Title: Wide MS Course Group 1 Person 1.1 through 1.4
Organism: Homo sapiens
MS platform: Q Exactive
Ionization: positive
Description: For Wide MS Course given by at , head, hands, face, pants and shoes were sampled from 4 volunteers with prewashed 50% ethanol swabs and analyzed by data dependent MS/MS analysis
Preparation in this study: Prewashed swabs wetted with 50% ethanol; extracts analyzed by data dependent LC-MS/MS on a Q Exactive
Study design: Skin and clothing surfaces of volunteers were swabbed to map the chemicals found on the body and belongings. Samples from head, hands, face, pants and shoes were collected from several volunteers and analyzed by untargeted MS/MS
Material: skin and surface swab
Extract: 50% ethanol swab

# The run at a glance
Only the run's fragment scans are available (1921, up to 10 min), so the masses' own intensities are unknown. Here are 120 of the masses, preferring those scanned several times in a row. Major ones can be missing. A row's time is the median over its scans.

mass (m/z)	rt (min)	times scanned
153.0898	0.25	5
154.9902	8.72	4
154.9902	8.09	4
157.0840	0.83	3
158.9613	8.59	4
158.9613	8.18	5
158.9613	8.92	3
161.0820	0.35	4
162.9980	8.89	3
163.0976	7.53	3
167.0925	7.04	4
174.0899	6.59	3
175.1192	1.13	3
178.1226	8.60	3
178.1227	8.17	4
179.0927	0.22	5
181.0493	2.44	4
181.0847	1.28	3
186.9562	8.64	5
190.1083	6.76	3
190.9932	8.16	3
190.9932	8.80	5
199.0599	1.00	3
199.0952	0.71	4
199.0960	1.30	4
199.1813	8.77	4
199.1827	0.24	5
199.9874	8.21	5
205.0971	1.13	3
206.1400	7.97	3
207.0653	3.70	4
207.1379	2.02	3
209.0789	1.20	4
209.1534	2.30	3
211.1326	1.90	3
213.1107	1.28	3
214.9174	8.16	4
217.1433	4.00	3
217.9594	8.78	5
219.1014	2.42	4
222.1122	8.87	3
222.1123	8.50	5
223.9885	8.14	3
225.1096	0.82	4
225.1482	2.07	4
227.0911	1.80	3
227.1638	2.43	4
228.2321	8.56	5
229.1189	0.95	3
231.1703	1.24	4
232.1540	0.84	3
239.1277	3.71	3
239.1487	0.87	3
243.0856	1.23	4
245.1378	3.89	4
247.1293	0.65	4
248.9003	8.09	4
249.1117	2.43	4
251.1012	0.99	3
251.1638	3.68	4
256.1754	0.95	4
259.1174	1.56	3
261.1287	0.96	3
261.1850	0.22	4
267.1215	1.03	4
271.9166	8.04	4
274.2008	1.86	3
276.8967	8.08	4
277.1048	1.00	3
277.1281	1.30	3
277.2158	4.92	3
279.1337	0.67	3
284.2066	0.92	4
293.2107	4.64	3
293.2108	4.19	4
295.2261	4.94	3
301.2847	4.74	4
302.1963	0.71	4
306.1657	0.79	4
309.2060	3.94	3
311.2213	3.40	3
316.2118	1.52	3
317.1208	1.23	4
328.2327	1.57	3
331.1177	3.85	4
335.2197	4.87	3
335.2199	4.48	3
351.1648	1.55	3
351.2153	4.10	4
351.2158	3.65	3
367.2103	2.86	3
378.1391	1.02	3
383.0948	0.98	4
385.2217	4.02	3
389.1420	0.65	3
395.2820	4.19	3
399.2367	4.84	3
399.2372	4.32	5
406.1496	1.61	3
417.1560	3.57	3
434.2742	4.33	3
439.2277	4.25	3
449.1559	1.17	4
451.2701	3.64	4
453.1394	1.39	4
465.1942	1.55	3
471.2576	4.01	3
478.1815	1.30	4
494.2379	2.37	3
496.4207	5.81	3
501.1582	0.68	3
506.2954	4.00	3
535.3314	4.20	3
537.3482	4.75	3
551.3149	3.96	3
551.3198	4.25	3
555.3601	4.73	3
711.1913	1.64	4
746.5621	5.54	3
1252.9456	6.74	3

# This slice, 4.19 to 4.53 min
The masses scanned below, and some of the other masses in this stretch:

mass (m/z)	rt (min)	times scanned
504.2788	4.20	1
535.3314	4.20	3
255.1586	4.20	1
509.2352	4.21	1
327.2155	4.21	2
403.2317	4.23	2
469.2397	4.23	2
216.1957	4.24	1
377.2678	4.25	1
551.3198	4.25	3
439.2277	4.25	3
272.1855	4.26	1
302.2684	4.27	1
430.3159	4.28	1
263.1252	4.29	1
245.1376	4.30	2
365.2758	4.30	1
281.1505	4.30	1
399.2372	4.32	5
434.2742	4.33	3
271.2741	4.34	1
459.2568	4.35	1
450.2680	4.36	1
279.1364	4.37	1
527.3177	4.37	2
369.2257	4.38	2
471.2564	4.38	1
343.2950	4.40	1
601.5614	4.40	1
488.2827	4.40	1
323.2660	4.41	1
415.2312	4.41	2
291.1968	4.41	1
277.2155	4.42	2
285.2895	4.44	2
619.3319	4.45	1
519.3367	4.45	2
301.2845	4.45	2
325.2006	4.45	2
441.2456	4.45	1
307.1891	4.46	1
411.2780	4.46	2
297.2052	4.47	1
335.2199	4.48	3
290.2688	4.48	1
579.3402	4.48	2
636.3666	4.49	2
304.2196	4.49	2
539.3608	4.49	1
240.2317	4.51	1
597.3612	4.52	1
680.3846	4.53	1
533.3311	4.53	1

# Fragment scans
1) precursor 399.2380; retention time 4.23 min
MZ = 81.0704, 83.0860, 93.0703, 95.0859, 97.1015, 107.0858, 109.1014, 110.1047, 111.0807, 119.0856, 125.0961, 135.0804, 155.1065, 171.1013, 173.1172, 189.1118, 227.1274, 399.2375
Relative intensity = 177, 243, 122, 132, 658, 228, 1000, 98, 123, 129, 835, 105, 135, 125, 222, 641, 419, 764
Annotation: Ion C21H35O7+, likely [M+H]+ of C21H34O7; structure open. (p = 0.73).
Peaks:
  81.0704: C6H9+
  83.0860: C6H11+
  93.0703: C7H9+
  95.0859: C7H11+
  97.1015: C7H13+
  107.0858: C8H11+
  109.1014: C8H13+
  111.0807: C7H11O+
  119.0856: C9H11+
  125.0961: C8H13O+
  135.0804: C9H11O+
  155.1065: C9H15O2+
  171.1013: C9H15O3+
  173.1172: C9H17O3+
  189.1118: C9H17O4+
  227.1274: C12H19O4+
  399.2375: C21H35O7+ (precursor)

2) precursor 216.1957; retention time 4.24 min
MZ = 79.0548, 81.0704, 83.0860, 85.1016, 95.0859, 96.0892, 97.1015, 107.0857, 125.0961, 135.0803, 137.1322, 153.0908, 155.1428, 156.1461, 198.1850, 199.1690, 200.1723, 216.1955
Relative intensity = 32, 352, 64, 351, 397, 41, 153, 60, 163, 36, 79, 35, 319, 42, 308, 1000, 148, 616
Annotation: Ion C12H26NO2+, likely [M+H]+ of C12H25NO2; structure open. (p = 0.99).
Peaks:
  81.0704: C6H9+
  83.0860: C6H11+
  85.1016: C6H13+
  95.0859: C7H11+
  97.1015: C7H13+
  107.0857: C8H11+
  137.1322: C10H17+
  155.1428: C10H19O+
  198.1850: C12H24NO+
  199.1690: C12H23O2+
  216.1955: C12H26NO2+ (precursor)
Possible structures for C12H25NO2 [M+H]+ (probability):
  0.46 NAE 10:0, CCCCCCCCCC(=O)NCCO
  0.06 2-aminoethyl decanoate, CCCCCCCCCC(=O)OCCN
  0.48 none of these

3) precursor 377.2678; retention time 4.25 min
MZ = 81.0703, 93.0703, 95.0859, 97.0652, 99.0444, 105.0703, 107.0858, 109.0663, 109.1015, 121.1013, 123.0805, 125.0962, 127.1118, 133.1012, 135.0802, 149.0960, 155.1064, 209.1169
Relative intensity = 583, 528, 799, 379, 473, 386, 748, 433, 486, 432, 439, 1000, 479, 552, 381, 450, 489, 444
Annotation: Best ion formula, uncertain: C23H37O4+. (p = 0.81).
Peaks:
  81.0703: C6H9+
  93.0703: C7H9+
  95.0859: C7H11+
  97.0652: C6H9O+
  99.0444: C5H7O2+
  105.0703: C8H9+
  107.0858: C8H11+
  109.1015: C8H13+
  121.1013: C9H13+
  123.0805: C8H11O+
  125.0962: C8H13O+
  127.1118: C8H15O+
  133.1012: C10H13+
  135.0802: C9H11O+
  149.0960: C10H13O+
  155.1064: C9H15O2+
  209.1169: C12H17O3+

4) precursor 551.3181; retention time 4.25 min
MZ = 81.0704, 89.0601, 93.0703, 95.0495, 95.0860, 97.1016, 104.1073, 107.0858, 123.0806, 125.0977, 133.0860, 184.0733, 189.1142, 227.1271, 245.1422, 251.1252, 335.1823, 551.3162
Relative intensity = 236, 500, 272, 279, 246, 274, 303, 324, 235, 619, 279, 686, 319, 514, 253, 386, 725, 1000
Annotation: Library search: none. No confident formula. Fragments with one fitting formula: 133.0860 C6H13O3+, 123.0806 C8H11O+, 107.0858 C8H11+, 104.1073 C5H14NO+, 97.1016 C7H13+, 95.0860 C7H11+, 95.0495 C6H7O+, 93.0703 C7H9+, 89.0601 C4H9O2+, 81.0704 C6H9+.

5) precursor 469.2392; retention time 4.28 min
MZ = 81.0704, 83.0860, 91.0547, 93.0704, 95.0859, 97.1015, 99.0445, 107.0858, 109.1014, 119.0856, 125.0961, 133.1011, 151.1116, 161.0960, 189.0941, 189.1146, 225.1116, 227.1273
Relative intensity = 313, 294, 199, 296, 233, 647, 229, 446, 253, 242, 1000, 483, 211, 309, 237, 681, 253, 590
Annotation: Best ion formula, uncertain: C22H38NaO9+.
Peaks:
  81.0704: C6H9+
  83.0860: C6H11+
  91.0547: C7H7+
  93.0704: C7H9+
  95.0859: C7H11+
  97.1015: C7H13+
  99.0445: C5H7O2+
  107.0858: C8H11+
  109.1014: C8H13+
  119.0856: C9H11+
  125.0961: C8H13O+
  133.1011: C10H13+
  151.1116: C10H15O+
  161.0960: C11H13O+
  225.1116: C12H17O4+
  227.1273: C12H19O4+

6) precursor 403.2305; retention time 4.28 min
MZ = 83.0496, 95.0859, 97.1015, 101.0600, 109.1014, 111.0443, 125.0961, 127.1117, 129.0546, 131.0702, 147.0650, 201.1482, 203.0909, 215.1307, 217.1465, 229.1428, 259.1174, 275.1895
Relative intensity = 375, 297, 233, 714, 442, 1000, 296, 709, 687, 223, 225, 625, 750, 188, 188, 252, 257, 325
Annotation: Ion C20H35O8+, likely [M+H]+ of C20H34O8; structure open. (p = 0.72).
Peaks:
  83.0496: C5H7O+
  95.0859: C7H11+
  97.1015: C7H13+
  101.0600: C5H9O2+
  109.1014: C8H13+
  111.0443: C6H7O2+
  125.0961: C8H13O+
  127.1117: C8H15O+
  129.0546: C6H9O3+
  131.0702: C6H11O3+
  147.0650: C6H11O4+
  201.1482: C11H21O3+
  203.0909: C9H15O5+
  229.1428: C12H21O4+
  259.1174: C12H19O6+

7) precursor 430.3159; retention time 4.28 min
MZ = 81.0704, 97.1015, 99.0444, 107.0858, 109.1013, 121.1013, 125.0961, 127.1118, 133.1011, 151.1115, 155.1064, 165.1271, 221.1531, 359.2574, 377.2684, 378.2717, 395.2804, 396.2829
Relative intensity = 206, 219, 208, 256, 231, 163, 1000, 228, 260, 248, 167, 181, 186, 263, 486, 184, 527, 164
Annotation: Ion C23H44NO6+, likely [M+NH4]+ of C23H40O6; structure open. (p = 0.90).
Peaks:
  81.0704: C6H9+
  97.1015: C7H13+
  99.0444: C5H7O2+
  107.0858: C8H11+
  109.1013: C8H13+
  121.1013: C9H13+
  125.0961: C8H13O+
  127.1118: C8H15O+
  133.1011: C10H13+
  151.1115: C10H15O+
  155.1064: C9H15O2+
  165.1271: C11H17O+
  221.1531: C14H21O2+
  359.2574: C23H35O3+
  377.2684: C23H37O4+
  395.2804: C23H39O5+

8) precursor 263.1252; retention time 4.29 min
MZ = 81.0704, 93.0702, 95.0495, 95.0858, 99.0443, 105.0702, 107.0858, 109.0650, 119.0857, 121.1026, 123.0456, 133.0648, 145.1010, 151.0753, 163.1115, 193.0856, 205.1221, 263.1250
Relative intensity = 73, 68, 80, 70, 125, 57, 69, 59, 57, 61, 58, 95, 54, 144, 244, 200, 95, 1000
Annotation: Best ion formula, uncertain: C13H20NaO4+. (p = 0.63).
Peaks:
  81.0704: C6H9+
  93.0702: C7H9+
  95.0495: C6H7O+
  95.0858: C7H11+
  99.0443: C5H7O2+
  105.0702: C8H9+
  107.0858: C8H11+
  109.0650: C7H9O+
  119.0857: C9H11+
  133.0648: C9H9O+
  145.1010: C11H13+
  151.0753: C9H11O2+
  163.1115: C11H15O+
  193.0856: C11H13O3+
  205.1221: C13H17O2+
  263.1250: C13H20NaO4+ (precursor)

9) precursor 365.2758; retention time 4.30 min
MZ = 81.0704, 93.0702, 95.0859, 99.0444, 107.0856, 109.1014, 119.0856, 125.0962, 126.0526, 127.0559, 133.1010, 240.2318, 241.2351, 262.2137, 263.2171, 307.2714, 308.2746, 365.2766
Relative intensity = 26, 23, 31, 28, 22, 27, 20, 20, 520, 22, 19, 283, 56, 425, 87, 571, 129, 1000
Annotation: [M+Na]+ of C19H38N2O3; probably Lauramidopropyl betaine, CCCCCCCCCCCC(=O)NCCC[N+](C)(C)CC(=O)[O-] or a near isomer. (p = 0.84).
Peaks:
  81.0704: C6H9+
  93.0702: C7H9+
  95.0859: C7H11+
  99.0444: C5H7O2+
  109.1014: C8H13+
  126.0526: C4H9NNaO2+
  240.2318: C15H30NO+
  262.2137: C15H29NNaO+
  307.2714: C17H36N2NaO+
  365.2766: C19H38N2NaO3+ (precursor)

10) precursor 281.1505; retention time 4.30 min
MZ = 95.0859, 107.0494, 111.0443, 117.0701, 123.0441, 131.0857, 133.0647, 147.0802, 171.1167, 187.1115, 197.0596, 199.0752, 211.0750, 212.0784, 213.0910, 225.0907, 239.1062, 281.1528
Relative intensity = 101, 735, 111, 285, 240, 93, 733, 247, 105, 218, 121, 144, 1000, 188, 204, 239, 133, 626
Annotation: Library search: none. No confident formula. Fragments with one fitting formula: 171.1167 C13H15+, 131.0857 C10H11+, 123.0441 C7H7O2+, 117.0701 C9H9+, 111.0443 C6H7O2+, 107.0494 C7H7O+, 95.0859 C7H11+.

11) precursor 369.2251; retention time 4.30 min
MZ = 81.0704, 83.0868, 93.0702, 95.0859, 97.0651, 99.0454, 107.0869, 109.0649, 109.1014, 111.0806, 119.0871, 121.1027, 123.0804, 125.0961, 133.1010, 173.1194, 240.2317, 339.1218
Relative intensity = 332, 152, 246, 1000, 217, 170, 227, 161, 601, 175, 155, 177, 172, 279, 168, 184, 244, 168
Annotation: Best ion formula, uncertain: C20H33O6+. Another ion of the same compound would help confirm this. (p = 0.81).
Peaks:
  81.0704: C6H9+
  93.0702: C7H9+
  95.0859: C7H11+
  97.0651: C6H9O+
  109.0649: C7H9O+
  109.1014: C8H13+
  111.0806: C7H11O+
  123.0804: C8H11O+
  125.0961: C8H13O+
  133.1010: C10H13+

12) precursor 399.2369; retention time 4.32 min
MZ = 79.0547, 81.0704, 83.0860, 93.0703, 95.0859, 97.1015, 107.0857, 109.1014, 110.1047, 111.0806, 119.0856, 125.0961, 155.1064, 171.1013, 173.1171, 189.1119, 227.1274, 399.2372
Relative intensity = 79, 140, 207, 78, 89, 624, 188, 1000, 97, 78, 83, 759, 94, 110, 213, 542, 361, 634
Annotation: Ion C21H35O7+, likely [M+H]+ of C21H34O7; structure open. (p = 0.73).
Peaks:
  79.0547: C6H7+
  81.0704: C6H9+
  83.0860: C6H11+
  93.0703: C7H9+
  95.0859: C7H11+
  97.1015: C7H13+
  107.0857: C8H11+
  109.1014: C8H13+
  111.0806: C7H11O+
  119.0856: C9H11+
  125.0961: C8H13O+
  155.1064: C9H15O2+
  171.1013: C9H15O3+
  173.1171: C9H17O3+
  189.1119: C9H17O4+
  227.1274: C12H19O4+
  399.2372: C21H35O7+ (precursor)

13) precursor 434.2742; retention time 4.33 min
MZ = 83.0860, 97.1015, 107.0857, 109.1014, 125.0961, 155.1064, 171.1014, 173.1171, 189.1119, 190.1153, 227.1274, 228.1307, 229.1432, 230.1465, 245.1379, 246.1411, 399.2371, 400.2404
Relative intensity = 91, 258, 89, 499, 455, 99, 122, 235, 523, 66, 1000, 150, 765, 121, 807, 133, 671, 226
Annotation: Ion C21H40NO8+, likely [M+NH4]+ of C21H36O8; structure open. (p = 0.99).
Peaks:
  83.0860: C6H11+
  97.1015: C7H13+
  107.0857: C8H11+
  109.1014: C8H13+
  125.0961: C8H13O+
  155.1064: C9H15O2+
  171.1014: C9H15O3+
  173.1171: C9H17O3+
  189.1119: C9H17O4+
  227.1274: C12H19O4+
  229.1432: C12H21O4+
  245.1379: C12H21O5+
  399.2371: C21H35O7+

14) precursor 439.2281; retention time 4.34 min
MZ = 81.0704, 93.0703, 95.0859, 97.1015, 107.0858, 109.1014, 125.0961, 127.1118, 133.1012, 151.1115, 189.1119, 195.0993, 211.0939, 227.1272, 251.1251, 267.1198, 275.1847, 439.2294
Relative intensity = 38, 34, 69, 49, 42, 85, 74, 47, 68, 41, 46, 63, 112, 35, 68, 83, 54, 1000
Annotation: Ion C21H36NaO8+, likely [M+Na]+ of C21H36O8; structure open. A better scan would help confirm this. (p = 0.82).
Peaks:
  81.0704: C6H9+
  93.0703: C7H9+
  95.0859: C7H11+
  97.1015: C7H13+
  107.0858: C8H11+
  109.1014: C8H13+
  125.0961: C8H13O+
  127.1118: C8H15O+
  133.1012: C10H13+
  151.1115: C10H15O+
  189.1119: C9H17O4+
  195.0993: C9H16NaO3+
  211.0939: C9H16NaO4+
  227.1272: C12H19O4+
  251.1251: C12H20NaO4+
  267.1198: C12H20NaO5+
  275.1847: C14H27O5+
  439.2294: C21H36NaO8+ (precursor)

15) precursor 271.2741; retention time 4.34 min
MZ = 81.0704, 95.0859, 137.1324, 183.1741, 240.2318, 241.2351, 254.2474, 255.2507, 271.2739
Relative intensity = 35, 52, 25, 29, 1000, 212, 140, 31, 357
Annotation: [M+H]+ of C16H34N2O; a weak lead is N-[3-(methylamino)propyl]dodecanamide, CCCCCCCCCCCC(=O)NCCCNC or something close to it. (p = 0.66).
Peaks:
  95.0859: C7H11+
  240.2318: C15H30NO+
  254.2474: C16H32NO+
  271.2739: C16H35N2O+ (precursor)

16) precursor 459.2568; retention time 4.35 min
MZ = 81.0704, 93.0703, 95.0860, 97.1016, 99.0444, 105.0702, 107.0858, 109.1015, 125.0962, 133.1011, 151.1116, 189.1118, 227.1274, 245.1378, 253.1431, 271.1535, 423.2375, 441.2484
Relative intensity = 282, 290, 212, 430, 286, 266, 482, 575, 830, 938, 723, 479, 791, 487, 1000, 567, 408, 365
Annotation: Composition C23H39O9+; not identified further. (p = 0.96).
Peaks:
  81.0704: C6H9+
  93.0703: C7H9+
  95.0860: C7H11+
  97.1016: C7H13+
  99.0444: C5H7O2+
  105.0702: C8H9+
  107.0858: C8H11+
  109.1015: C8H13+
  125.0962: C8H13O+
  133.1011: C10H13+
  151.1116: C10H15O+
  189.1118: C9H17O4+
  227.1274: C12H19O4+
  245.1378: C12H21O5+
  253.1431: C14H21O4+
  271.1535: C14H23O5+
  423.2375: C23H35O7+
  441.2484: C23H37O8+

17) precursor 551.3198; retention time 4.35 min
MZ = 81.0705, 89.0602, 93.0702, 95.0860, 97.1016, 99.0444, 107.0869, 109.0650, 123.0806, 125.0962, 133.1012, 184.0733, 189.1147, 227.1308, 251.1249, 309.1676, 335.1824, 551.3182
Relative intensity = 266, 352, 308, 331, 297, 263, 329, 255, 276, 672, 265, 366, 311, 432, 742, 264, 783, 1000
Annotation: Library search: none. No confident formula. Fragments with one fitting formula: 133.1012 C10H13+, 125.0962 C8H13O+, 123.0806 C8H11O+, 109.0650 C7H9O+, 99.0444 C5H7O2+, 97.1016 C7H13+, 95.0860 C7H11+, 93.0702 C7H9+, 89.0602 C4H9O2+, 81.0705 C6H9+.

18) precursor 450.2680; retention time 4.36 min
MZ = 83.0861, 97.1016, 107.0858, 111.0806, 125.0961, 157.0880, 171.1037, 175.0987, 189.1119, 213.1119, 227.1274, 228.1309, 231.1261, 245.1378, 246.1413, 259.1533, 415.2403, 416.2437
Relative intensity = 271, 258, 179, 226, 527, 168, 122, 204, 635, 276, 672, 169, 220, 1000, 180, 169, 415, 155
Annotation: Composition C21H40NO9+; not identified further. (p = 1.00).
Peaks:
  83.0861: C6H11+
  97.1016: C7H13+
  107.0858: C8H11+
  111.0806: C7H11O+
  125.0961: C8H13O+
  157.0880: C11H11N+•
  171.1037: C12H13N+•
  175.0987: C11H13NO+•
  189.1119: C9H17O4+
  213.1119: C11H17O4+
  227.1274: C12H19O4+
  231.1261: C14H17NO2+•
  245.1378: C12H21O5+
  259.1533: C13H23O5+

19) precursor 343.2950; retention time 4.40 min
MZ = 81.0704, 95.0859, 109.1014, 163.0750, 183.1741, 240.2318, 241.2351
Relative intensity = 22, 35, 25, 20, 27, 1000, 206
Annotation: Composition C19H39N2O3+; not identified further. (p = 1.00).
Peaks:
  240.2318: C15H30NO+

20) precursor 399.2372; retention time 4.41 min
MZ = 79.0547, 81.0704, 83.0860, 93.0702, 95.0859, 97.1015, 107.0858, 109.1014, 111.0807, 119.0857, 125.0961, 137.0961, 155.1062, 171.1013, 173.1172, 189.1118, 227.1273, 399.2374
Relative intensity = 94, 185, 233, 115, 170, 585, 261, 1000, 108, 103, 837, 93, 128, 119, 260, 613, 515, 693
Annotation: Elutes with scan 13, and the two masses fit one molecule, C21H36O8, as [M+NH4]+ there and [M+H-H2O]+ here. The ion is then C21H35O7+.
Peaks:
  79.0547: C6H7+
  81.0704: C6H9+
  83.0860: C6H11+
  93.0702: C7H9+
  95.0859: C7H11+
  97.1015: C7H13+
  107.0858: C8H11+
  109.1014: C8H13+
  111.0807: C7H11O+
  119.0857: C9H11+
  125.0961: C8H13O+
  137.0961: C9H13O+
  155.1062: C9H15O2+
  171.1013: C9H15O3+
  173.1172: C9H17O3+
  189.1118: C9H17O4+
  227.1273: C12H19O4+
  399.2374: C21H35O7+ (precursor)

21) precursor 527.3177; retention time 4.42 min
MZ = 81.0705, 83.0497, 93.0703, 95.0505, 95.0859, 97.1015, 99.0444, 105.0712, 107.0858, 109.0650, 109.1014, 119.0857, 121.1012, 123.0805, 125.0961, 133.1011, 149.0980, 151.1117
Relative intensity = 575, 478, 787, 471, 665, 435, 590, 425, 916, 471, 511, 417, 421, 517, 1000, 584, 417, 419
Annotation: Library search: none. No confident formula. Fragments with one fitting formula: 151.1117 C10H15O+, 133.1011 C10H13+, 125.0961 C8H13O+, 123.0805 C8H11O+, 121.1012 C9H13+, 119.0857 C9H11+, 109.1014 C8H13+, 109.0650 C7H9O+, 107.0858 C8H11+, 99.0444 C5H7O2+, 97.1015 C7H13+, 95.0859 C7H11+, 93.0703 C7H9+, 83.0497 C5H7O+, 81.0705 C6H9+.

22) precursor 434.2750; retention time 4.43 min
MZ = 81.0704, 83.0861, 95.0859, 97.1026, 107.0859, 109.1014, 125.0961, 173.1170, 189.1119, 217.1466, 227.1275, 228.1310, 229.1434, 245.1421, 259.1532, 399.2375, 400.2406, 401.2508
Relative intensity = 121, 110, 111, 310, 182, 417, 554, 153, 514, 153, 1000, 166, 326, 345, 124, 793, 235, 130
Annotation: Ion C21H40NO8+, likely [M+NH4]+ of C21H36O8; structure open. (p = 0.98).
Peaks:
  81.0704: C6H9+
  83.0861: C6H11+
  95.0859: C7H11+
  107.0859: C8H11+
  109.1014: C8H13+
  125.0961: C8H13O+
  173.1170: C9H17O3+
  189.1119: C9H17O4+
  217.1466: C14H19NO+•
  227.1275: C12H19O4+
  229.1434: C12H21O4+
  259.1532: C13H23O5+
  399.2375: C21H35O7+

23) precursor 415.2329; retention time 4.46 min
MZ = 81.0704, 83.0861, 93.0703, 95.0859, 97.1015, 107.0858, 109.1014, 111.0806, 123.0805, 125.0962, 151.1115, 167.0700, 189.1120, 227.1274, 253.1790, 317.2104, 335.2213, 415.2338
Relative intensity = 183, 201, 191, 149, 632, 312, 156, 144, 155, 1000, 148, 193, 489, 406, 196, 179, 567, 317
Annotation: Composition C21H35O8+; not identified further. A better scan would help confirm this. (p = 0.91).
Peaks:
  81.0704: C6H9+
  83.0861: C6H11+
  93.0703: C7H9+
  95.0859: C7H11+
  97.1015: C7H13+
  107.0858: C8H11+
  109.1014: C8H13+
  111.0806: C7H11O+
  123.0805: C8H11O+
  125.0962: C8H13O+
  151.1115: C10H15O+
  167.0700: C9H11O3+
  189.1120: C9H17O4+
  227.1274: C12H19O4+
  253.1790: C15H25O3+
  317.2104: C20H29O3+
  335.2213: C20H31O4+
  415.2338: C21H35O8+ (precursor)

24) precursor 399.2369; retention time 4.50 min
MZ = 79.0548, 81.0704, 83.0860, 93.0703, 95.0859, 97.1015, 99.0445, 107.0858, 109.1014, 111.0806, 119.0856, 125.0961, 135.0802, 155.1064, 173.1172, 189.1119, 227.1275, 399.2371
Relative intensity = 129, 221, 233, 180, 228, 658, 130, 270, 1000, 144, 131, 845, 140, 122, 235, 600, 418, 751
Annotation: Appears at about the same time as scan 13, and the two masses fit one molecule, C21H36O8, as [M+NH4]+ there and [M+H-H2O]+ here. The ion is then C21H35O7+.
Peaks:
  79.0548: C6H7+
  81.0704: C6H9+
  83.0860: C6H11+
  93.0703: C7H9+
  95.0859: C7H11+
  97.1015: C7H13+
  99.0445: C5H7O2+
  107.0858: C8H11+
  109.1014: C8H13+
  111.0806: C7H11O+
  119.0856: C9H11+
  125.0961: C8H13O+
  135.0802: C9H11O+
  155.1064: C9H15O2+
  173.1172: C9H17O3+
  189.1119: C9H17O4+
  227.1275: C12H19O4+
  399.2371: C21H35O7+ (precursor)

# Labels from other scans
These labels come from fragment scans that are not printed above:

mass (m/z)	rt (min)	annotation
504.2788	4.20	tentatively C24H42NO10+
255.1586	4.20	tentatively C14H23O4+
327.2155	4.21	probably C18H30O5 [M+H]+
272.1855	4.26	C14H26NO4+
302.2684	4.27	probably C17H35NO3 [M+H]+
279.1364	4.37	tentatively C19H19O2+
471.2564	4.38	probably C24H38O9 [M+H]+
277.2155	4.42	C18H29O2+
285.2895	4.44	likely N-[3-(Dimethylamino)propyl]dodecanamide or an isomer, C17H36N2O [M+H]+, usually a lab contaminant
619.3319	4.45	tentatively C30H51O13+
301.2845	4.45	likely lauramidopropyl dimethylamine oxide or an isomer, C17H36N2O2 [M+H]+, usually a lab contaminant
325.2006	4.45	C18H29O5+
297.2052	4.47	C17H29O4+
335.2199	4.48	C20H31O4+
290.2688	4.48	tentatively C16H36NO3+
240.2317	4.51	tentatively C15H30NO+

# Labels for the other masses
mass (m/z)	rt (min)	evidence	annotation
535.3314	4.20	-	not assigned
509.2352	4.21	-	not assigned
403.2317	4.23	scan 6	probably C20H34O8 [M+H]+
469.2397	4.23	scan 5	tentatively C22H38NaO9+
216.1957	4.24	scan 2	probably C12H25NO2 [M+H]+
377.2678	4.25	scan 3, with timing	probably [M+H-2H2O]+ of the molecule that gives 430.3159 (C23H40O6)
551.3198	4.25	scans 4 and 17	not assigned
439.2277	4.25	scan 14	probably C21H36O8 [M+Na]+
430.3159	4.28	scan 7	probably C23H40O6 [M+NH4]+
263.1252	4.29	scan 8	tentatively C13H20NaO4+
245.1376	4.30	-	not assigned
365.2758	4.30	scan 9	likely Lauramidopropyl betaine or an isomer, C19H38N2O3 [M+Na]+, usually a lab contaminant
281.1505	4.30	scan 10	not assigned
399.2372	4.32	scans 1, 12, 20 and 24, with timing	probably [M+H-H2O]+ of the molecule that gives 434.2742 (C21H36O8)
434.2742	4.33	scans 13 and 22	probably C21H36O8 [M+NH4]+
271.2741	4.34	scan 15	tentatively N-[3-(methylamino)propyl]dodecanamide or an isomer, C16H34N2O [M+H]+, usually a lab contaminant
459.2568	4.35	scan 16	C23H39O9+
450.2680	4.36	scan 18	C21H40NO9+
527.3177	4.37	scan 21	not assigned
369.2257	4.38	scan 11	tentatively C20H33O6+
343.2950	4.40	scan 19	C19H39N2O3+
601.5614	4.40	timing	probably [2M+H]+ of the molecule that gives 301.2845 (likely lauramidopropyl dimethylamine oxide or an isomer), usually a lab contaminant
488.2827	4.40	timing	probably [M+NH4]+ of the molecule that gives 471.2564 (C24H38O9)
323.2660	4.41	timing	probably [M+Na]+ of the molecule that gives 301.2845 (likely lauramidopropyl dimethylamine oxide or an isomer), usually a lab contaminant
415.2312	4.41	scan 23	probably C21H35O8+
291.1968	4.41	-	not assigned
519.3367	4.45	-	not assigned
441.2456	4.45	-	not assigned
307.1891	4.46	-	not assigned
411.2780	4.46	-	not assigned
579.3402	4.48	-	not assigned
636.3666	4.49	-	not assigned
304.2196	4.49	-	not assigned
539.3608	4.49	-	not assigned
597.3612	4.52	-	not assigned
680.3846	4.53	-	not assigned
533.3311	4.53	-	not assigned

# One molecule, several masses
- At 4.28 min, 2 masses probably come from one molecule, C23H40O6: 430.3159 [M+NH4]+ and 377.2678 [M+H-2H2O]+.
- At 4.33 min, 2 masses probably come from one molecule, C21H36O8: 434.2742 [M+NH4]+ and 399.2372 [M+H-H2O]+.
- At 4.38 min, 2 masses probably come from one molecule, C24H38O9: 471.2564 [M+H]+ and 488.2827 [M+NH4]+.
- At 4.45 min, 3 masses probably come from one molecule, likely lauramidopropyl dimethylamine oxide or an isomer (C17H36N2O2), usually a lab contaminant: 301.2845 [M+H]+, 323.2660 [M+Na]+ and 601.5614 [2M+H]+.